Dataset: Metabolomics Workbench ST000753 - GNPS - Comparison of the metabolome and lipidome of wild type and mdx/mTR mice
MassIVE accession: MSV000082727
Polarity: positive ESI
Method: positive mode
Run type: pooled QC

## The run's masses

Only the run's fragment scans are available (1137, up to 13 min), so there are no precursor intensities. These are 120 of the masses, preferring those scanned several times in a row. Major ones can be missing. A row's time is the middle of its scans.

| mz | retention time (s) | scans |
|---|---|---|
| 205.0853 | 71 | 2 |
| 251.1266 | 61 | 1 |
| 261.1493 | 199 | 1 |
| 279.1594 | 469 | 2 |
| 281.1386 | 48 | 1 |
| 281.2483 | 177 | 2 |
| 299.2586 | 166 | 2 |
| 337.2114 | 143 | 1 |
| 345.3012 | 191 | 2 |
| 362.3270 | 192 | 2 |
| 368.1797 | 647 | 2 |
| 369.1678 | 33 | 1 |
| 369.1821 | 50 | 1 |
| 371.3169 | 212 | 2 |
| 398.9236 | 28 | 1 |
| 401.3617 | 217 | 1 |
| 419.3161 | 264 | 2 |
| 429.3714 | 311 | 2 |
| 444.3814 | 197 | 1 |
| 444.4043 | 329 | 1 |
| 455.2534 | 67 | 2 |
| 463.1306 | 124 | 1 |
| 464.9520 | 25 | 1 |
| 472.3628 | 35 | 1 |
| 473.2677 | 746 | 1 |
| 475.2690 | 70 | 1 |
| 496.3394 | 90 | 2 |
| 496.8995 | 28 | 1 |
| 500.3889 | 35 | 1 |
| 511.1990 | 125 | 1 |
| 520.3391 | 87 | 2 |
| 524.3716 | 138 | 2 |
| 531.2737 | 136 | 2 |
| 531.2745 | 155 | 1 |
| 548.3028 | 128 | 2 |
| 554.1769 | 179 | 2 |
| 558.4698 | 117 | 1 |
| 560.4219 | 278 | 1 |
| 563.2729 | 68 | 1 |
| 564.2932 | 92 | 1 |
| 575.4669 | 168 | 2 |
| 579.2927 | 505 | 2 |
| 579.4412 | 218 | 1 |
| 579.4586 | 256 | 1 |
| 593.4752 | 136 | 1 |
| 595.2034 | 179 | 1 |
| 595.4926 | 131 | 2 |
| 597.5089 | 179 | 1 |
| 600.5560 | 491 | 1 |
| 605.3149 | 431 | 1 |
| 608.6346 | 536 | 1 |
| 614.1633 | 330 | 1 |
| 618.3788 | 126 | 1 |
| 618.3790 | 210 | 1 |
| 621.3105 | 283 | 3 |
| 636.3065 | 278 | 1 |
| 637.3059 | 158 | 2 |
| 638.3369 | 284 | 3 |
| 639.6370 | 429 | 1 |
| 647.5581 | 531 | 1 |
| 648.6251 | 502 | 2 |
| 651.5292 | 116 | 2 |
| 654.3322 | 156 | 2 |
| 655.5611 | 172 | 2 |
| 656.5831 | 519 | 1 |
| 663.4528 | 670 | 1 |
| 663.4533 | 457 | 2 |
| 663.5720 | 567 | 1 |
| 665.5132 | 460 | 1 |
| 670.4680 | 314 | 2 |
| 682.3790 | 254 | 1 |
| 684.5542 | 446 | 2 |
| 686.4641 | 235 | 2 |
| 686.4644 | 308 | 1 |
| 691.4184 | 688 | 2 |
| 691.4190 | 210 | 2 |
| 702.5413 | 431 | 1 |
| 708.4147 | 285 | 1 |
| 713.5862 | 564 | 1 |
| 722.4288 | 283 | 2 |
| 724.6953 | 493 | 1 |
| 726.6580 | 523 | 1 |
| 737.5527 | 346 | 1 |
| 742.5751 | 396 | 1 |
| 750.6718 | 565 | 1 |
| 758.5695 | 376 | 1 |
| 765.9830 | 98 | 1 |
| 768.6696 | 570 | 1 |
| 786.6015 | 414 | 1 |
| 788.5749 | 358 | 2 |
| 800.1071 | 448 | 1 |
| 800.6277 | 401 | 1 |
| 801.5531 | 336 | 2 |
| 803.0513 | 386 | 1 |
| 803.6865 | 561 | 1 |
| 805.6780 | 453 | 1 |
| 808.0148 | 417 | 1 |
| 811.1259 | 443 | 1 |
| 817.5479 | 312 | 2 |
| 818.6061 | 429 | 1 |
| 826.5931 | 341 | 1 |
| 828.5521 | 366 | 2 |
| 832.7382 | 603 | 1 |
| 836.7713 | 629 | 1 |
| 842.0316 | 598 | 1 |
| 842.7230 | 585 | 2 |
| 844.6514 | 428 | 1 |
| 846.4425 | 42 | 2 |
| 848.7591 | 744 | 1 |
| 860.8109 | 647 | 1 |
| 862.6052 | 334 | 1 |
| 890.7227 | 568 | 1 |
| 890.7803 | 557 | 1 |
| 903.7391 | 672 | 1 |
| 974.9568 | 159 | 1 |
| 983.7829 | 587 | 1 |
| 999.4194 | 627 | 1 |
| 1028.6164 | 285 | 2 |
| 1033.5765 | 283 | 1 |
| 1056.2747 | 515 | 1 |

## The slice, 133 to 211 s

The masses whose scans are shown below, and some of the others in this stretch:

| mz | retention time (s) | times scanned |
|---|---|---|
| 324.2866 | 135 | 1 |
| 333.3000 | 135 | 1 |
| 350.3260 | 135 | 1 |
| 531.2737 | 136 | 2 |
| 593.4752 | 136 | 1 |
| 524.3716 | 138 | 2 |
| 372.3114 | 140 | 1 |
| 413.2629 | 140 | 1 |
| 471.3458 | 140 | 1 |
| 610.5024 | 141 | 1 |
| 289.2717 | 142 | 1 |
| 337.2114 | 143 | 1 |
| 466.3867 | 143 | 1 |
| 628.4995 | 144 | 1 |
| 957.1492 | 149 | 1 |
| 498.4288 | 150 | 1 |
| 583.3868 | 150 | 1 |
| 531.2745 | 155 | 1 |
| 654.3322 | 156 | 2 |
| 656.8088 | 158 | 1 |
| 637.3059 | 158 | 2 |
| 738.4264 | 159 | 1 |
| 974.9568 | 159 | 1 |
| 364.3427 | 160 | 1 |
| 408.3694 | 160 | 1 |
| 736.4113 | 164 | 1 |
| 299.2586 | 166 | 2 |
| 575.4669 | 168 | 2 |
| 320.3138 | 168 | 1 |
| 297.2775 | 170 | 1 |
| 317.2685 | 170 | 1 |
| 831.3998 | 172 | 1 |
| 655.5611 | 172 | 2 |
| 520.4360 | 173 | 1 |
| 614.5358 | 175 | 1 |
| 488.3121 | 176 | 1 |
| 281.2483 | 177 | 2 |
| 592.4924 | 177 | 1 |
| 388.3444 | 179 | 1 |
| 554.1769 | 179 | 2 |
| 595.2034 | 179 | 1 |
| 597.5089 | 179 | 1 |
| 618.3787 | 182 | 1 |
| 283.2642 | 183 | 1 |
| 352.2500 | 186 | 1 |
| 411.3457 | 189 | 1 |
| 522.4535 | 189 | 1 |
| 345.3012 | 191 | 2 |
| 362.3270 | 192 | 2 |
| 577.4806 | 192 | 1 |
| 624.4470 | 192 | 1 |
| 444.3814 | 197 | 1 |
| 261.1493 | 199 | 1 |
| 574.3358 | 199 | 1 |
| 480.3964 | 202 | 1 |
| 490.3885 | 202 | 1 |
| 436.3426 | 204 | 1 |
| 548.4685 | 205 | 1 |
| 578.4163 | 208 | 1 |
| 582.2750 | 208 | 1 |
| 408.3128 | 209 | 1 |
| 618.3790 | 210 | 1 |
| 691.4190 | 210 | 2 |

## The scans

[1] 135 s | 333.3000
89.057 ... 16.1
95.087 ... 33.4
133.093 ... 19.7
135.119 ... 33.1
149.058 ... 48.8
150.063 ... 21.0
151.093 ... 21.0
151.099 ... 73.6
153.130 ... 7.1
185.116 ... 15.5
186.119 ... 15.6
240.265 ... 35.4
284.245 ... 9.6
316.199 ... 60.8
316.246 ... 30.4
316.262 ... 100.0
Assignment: Tentative composition C19H41O4+. This scan alone may not settle the call.

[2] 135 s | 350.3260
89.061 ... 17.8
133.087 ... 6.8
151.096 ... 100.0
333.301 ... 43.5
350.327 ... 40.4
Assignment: [M+NH4]+ of C19H40O4; a weak lead is 2-[2-(2-tridecoxyethoxy)ethoxy]ethanol, CCCCCCCCCCCCCOCCOCCOCCO or something close to it. Class: Organooxygen compounds.
Peaks:
  151.096: C6H15O4+
  333.301: C19H41O4+ (loss of NH3)
  350.327: C19H44NO4+ (precursor)

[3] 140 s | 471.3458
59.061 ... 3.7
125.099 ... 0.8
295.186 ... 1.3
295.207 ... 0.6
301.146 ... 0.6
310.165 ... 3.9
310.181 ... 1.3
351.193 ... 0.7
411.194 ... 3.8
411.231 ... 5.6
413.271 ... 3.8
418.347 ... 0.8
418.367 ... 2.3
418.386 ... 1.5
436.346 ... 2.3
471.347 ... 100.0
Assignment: The ion is C28H48NaO4+. Another ion of the same compound would help confirm this.

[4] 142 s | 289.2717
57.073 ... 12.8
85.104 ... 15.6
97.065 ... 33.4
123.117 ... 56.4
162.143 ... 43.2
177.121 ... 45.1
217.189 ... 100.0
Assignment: Unassigned.

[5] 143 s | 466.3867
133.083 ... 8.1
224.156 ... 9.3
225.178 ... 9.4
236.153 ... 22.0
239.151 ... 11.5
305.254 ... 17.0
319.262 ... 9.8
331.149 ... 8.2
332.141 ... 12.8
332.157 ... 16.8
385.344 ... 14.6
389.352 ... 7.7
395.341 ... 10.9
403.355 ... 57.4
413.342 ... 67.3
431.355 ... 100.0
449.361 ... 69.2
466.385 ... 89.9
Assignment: Precursor loses NH3 to 449.361. Candidate ion formulas, none certain: C28H52NO4+, score 0.63. Under C28H52NO4+: peaks explained: 449.361 C28H49O4+, 431.355 C28H47O3+, 413.342 C28H45O2+, 403.355 C27H47O2+, 385.344 C27H45O+, 319.262 C21H35O2+.

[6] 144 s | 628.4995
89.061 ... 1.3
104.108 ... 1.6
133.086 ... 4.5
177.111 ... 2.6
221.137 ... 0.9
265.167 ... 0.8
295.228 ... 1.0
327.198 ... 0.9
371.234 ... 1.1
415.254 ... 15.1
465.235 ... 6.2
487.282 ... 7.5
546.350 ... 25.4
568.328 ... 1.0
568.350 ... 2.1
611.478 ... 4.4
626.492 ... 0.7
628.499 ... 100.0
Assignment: Tentative composition C32H70NO10+.

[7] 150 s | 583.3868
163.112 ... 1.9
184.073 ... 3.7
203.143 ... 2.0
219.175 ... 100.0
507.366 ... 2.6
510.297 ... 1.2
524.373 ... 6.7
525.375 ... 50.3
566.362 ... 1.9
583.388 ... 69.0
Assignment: Tentative composition C33H51N4O5+.
Peaks:
  219.175: C15H23O+
  583.388: C33H51N4O5+ (precursor)
Ranked candidates for C33H47N3O5 [M+NH4]+:
  CC(C)(C)c1cc(Cn2c(=O)[nH]c(=O)n(Cc3cc(C(C)(C)C)c(O)c(C(C)(C)C)c3)c2=O)cc(C(C)(C)C)c1O (46%)
  none of these (54%)

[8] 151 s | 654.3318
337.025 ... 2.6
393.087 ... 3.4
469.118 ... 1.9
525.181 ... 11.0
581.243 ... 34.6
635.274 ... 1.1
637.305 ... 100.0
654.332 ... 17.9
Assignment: Tentatively CC(C)(C)c1ccc(OP2(=O)OCC3(CO2)COP(=O)(Oc2ccc(C(C)(C)C)cc2C(C)(C)C)OC3)c(C(C)(C)C)c1 (C33H50O8P2, [M+NH4]+).
Peaks:
  525.181: C25H35O8P2+
  581.243: C29H43O8P2+ (loss of C4H11N)
  637.305: C33H51O8P2+ (loss of NH3)
  654.332: C33H54NO8P2+ (precursor)
Ranked candidates for C33H50O8P2 [M+NH4]+:
  CC(C)(C)c1ccc(OP2(=O)OCC3(CO2)COP(=O)(Oc2ccc(C(C)(C)C)cc2C(C)(C)C)OC3)c(C(C)(C)C)c1 (63%)
  none of these (37%)

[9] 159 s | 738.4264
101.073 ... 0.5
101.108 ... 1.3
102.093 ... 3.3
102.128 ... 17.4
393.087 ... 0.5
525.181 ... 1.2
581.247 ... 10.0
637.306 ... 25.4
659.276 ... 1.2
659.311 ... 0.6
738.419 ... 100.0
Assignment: By mass alone: 102.128 C6H16N+, 101.108 C5H13N2+. Candidate ion formulas, none certain: C35H64NO15+, score 0.40.

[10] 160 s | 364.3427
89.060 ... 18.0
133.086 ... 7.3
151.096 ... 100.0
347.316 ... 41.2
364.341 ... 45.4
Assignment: [M+NH4]+ of C20H42O4; probably 2-[2-(2-tetradecoxyethoxy)ethoxy]ethanol, CCCCCCCCCCCCCCOCCOCCOCCO or a near isomer. Class: Organooxygen compounds.
Peaks:
  151.096: C6H15O4+
  347.316: C20H43O4+ (loss of NH3)
  364.341: C20H46NO4+ (precursor)

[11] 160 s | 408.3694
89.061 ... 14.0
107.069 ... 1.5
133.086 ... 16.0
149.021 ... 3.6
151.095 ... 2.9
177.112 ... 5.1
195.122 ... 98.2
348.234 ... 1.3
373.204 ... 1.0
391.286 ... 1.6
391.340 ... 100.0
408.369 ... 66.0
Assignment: [M+NH4]+ of C22H46O5; a weak lead is 2-[2-[2-(2-tetradecoxyethoxy)ethoxy]ethoxy]ethanol, CCCCCCCCCCCCCCOCCOCCOCCOCCO or something close to it. Class: Organooxygen compounds.
Peaks:
  195.122: C8H19O5+
  391.340: C22H47O5+ (loss of NH3)
  408.369: C22H50NO5+ (precursor)

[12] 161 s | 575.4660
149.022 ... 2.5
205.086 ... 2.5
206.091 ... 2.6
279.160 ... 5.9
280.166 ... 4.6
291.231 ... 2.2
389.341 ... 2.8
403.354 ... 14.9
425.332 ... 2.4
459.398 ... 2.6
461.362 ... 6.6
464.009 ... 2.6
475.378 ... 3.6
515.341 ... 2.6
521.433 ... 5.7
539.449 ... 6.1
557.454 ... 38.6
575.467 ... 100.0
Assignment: Precursor loses H2O to 557.454, 3 H2O to 521.433. Candidate ion formulas, none certain: C34H64NaO5+, score 0.11.

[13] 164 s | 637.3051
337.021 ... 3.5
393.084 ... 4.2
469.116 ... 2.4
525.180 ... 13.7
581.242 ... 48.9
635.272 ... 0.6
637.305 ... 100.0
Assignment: This mass peaks at the same time as that of scan 8, and the two masses fit one molecule, C33H50O8P2, as [M+NH4]+ there and [M+H]+ here. The ion is then C33H51O8P2+.
Peaks:
  469.116: C21H27O8P2+
  525.180: C25H35O8P2+
  581.242: C29H43O8P2+ (loss of C4H8)
  637.305: C33H51O8P2+ (precursor)

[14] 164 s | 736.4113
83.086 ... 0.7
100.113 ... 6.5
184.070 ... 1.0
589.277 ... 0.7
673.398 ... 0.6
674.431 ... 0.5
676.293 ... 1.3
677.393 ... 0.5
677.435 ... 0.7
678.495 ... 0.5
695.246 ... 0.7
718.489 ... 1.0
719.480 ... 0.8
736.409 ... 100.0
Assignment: By mass alone: 100.113 C6H14N+, 83.086 C6H11+.

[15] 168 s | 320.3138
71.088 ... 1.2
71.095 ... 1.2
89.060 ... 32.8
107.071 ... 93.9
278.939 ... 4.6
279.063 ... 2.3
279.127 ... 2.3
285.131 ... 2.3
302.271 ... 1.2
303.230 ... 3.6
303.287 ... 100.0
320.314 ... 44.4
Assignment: Precursor loses NH3 to 303.287. By mass alone: 107.071 C4H11O3+, 89.060 C4H9O2+.

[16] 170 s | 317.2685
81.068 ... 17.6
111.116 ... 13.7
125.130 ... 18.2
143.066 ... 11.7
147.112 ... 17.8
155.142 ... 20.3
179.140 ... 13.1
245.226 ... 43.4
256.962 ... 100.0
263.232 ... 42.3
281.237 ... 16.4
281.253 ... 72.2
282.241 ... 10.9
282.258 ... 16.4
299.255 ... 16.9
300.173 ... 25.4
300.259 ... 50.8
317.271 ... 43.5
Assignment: Ion C18H37O4+, likely [M+H]+ of C18H36O4; structure open.

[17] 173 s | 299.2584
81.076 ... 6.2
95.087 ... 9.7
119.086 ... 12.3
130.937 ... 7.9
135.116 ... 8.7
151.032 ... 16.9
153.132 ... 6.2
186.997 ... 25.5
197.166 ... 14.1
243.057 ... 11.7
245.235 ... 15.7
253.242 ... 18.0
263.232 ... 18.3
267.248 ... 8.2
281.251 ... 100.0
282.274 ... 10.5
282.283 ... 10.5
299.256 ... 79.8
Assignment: Unknown.

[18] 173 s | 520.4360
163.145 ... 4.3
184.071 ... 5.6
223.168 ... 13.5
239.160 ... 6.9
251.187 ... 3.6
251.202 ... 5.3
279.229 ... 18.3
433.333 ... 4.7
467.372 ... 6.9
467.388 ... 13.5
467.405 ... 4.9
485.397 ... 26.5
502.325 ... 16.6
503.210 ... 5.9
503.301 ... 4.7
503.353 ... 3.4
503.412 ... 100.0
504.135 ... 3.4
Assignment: Precursor loses NH3 to 503.412, H2O + NH3 to 485.397. Candidate ion formulas, none certain: C32H58NO4+, score 0.83. The first would be C32H54O4 as [M+NH4]+. Under C32H58NO4+: fragment formulas: 503.412 C32H55O4+, 485.397 C32H53O3+, 467.388 C32H51O2+, 433.333 C27H45O4+, 251.202 C16H27O2+.

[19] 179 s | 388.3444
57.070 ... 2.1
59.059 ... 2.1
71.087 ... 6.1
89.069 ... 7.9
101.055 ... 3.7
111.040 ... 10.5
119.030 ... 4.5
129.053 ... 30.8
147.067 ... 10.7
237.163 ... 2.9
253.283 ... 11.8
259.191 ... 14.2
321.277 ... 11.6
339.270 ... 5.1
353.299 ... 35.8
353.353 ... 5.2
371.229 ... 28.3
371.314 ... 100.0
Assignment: Ion C22H46NO4+, likely [M+NH4]+ of C22H42O4; structure open.

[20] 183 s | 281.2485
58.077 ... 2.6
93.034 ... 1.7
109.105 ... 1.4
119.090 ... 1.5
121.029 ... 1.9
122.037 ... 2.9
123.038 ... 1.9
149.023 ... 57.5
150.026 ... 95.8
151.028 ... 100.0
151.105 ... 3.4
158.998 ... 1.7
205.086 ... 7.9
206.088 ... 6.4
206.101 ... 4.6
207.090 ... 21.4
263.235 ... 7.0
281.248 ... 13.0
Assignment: Tentative composition C18H33O2+. This spectrum alone may not be enough to confirm it. Some main peaks are unassigned, so the spectrum may be mixed.

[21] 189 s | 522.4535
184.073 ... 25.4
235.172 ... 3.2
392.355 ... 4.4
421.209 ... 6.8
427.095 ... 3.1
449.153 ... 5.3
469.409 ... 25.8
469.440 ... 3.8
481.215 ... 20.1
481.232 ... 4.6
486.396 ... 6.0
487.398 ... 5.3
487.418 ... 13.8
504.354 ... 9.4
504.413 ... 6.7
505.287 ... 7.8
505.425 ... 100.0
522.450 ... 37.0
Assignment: Precursor loses H2O + NH3 to 487.418. Candidate ion formulas, none certain: C32H60NO4+, score 0.54. The first would be C32H56O4 as [M+NH4]+. Under C32H60NO4+: assigned ions: 505.425 C32H57O4+, 487.418 C32H55O3+.

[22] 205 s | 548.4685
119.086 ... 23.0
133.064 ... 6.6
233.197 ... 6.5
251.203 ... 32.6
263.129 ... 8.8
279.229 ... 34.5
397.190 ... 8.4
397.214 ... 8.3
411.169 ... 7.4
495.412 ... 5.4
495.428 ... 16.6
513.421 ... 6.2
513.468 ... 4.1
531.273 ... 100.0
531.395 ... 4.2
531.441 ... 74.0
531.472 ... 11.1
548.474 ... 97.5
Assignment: Precursor loses NH3 to 531.441. By mass alone: 119.086 C9H11+.

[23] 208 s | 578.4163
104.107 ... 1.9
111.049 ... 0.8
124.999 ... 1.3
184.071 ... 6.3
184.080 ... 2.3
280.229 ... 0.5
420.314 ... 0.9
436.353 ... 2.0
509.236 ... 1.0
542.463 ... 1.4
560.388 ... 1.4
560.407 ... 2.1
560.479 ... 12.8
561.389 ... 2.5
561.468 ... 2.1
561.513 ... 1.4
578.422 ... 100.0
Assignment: Tentative composition C30H61NO7P+.

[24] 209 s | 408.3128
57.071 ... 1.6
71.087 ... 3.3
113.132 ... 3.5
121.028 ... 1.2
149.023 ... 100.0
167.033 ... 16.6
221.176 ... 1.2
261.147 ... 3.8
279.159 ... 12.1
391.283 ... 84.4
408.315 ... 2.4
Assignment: Ion C24H42NO4+, likely [M+NH4]+ of C24H38O4; structure open. Class: Benzene and substituted derivatives.
Peaks:
  149.023: C8H5O3+
  279.159: C16H23O4+
  391.283: C24H39O4+ (loss of NH3)
  408.315: C24H42NO4+ (precursor)

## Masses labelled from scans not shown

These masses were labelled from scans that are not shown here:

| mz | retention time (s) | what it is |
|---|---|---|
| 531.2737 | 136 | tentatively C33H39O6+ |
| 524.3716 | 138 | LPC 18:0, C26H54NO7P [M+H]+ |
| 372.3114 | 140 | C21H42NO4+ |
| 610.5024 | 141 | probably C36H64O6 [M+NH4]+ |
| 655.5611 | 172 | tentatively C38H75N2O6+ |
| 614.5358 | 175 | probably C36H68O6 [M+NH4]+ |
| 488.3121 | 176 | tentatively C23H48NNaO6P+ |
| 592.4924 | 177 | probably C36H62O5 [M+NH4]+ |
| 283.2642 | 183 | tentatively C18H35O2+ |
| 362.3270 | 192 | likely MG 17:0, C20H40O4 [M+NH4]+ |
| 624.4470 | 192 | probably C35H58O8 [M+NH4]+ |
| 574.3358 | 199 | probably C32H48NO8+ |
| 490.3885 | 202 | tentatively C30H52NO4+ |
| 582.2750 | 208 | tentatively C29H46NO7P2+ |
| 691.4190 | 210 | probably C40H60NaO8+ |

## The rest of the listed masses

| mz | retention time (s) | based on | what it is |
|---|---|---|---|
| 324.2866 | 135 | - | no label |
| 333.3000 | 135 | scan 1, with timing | probably [M+H]+ of the molecule that gives 350.3260 (tentatively 2-[2-(2-tridecoxyethoxy)ethoxy]ethanol or an isomer), usually a lab contaminant |
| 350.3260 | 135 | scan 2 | tentatively 2-[2-(2-tridecoxyethoxy)ethoxy]ethanol or an isomer, C19H40O4 [M+NH4]+, usually a lab contaminant |
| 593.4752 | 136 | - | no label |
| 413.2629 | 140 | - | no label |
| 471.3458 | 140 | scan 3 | probably C28H48NaO4+ |
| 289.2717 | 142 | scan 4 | no label |
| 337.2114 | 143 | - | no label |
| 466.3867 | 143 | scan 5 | no label |
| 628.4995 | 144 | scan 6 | tentatively C32H70NO10+ |
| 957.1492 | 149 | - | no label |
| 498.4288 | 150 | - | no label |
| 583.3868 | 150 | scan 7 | tentatively C33H51N4O5+ |
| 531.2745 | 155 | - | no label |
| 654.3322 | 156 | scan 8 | tentatively CC(C)(C)c1ccc(OP2(=O)OCC3(CO2)COP(=O)(Oc2ccc(C(C)(C)C)cc2C(C)(C)C)OC3)c(C(C)(C)C)c1, C33H50O8P2 [M+NH4]+, usually a lab contaminant |
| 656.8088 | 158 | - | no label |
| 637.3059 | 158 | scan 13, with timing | probably [M+H]+ of the molecule that gives 654.3322 (C33H50O8P2), usually a lab contaminant |
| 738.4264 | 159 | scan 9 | no label |
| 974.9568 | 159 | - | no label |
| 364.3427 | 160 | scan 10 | likely 2-[2-(2-tetradecoxyethoxy)ethoxy]ethanol or an isomer, C20H42O4 [M+NH4]+, usually a lab contaminant |
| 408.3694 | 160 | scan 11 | tentatively 2-[2-[2-(2-tetradecoxyethoxy)ethoxy]ethoxy]ethanol or an isomer, C22H46O5 [M+NH4]+, usually a lab contaminant |
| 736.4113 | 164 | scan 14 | no label |
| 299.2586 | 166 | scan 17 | no label |
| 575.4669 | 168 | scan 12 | no label |
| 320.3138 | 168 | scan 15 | no label |
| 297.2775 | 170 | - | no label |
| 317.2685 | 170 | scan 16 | probably C18H36O4 [M+H]+ |
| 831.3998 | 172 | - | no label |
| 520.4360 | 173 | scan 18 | no label |
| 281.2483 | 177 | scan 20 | tentatively C18H33O2+ (the spectrum may be mixed) |
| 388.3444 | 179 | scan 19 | probably C22H42O4 [M+NH4]+ |
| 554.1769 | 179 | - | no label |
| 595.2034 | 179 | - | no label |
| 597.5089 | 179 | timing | probably [M+H]+ of the molecule that gives 614.5358 (C36H68O6) |
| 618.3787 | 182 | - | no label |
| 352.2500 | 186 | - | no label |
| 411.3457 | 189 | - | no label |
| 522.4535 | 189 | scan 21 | no label |
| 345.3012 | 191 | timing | probably [M+H]+ of the molecule that gives 362.3270 (likely MG 17:0) |
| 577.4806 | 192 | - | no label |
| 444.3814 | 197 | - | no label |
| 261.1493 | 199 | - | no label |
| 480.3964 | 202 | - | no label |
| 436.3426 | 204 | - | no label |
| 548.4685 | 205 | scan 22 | no label |
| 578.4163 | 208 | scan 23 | tentatively C30H61NO7P+ |
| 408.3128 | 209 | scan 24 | probably C24H38O4 [M+NH4]+ |
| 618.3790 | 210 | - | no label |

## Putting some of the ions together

- At 135 s, 2 masses probably come from one molecule, tentatively 2-[2-(2-tridecoxyethoxy)ethoxy]ethanol or an isomer (C19H40O4), usually a lab contaminant: 350.3260 [M+NH4]+ and 333.3000 [M+H]+.
- At 156 s, 2 masses probably come from one molecule, tentatively CC(C)(C)c1ccc(OP2(=O)OCC3(CO2)COP(=O)(Oc2ccc(C(C)(C)C)cc2C(C)(C)C)OC3)c(C(C)(C)C)c1 (C33H50O8P2), usually a lab contaminant: 654.3322 [M+NH4]+ and 637.3059 [M+H]+.
- At 175 s, 2 masses probably come from one molecule, C36H68O6: 614.5358 [M+NH4]+ and 597.5089 [M+H]+.
- At 192 s, 2 masses probably come from one molecule, likely MG 17:0 (C20H40O4): 362.3270 [M+NH4]+ and 345.3012 [M+H]+.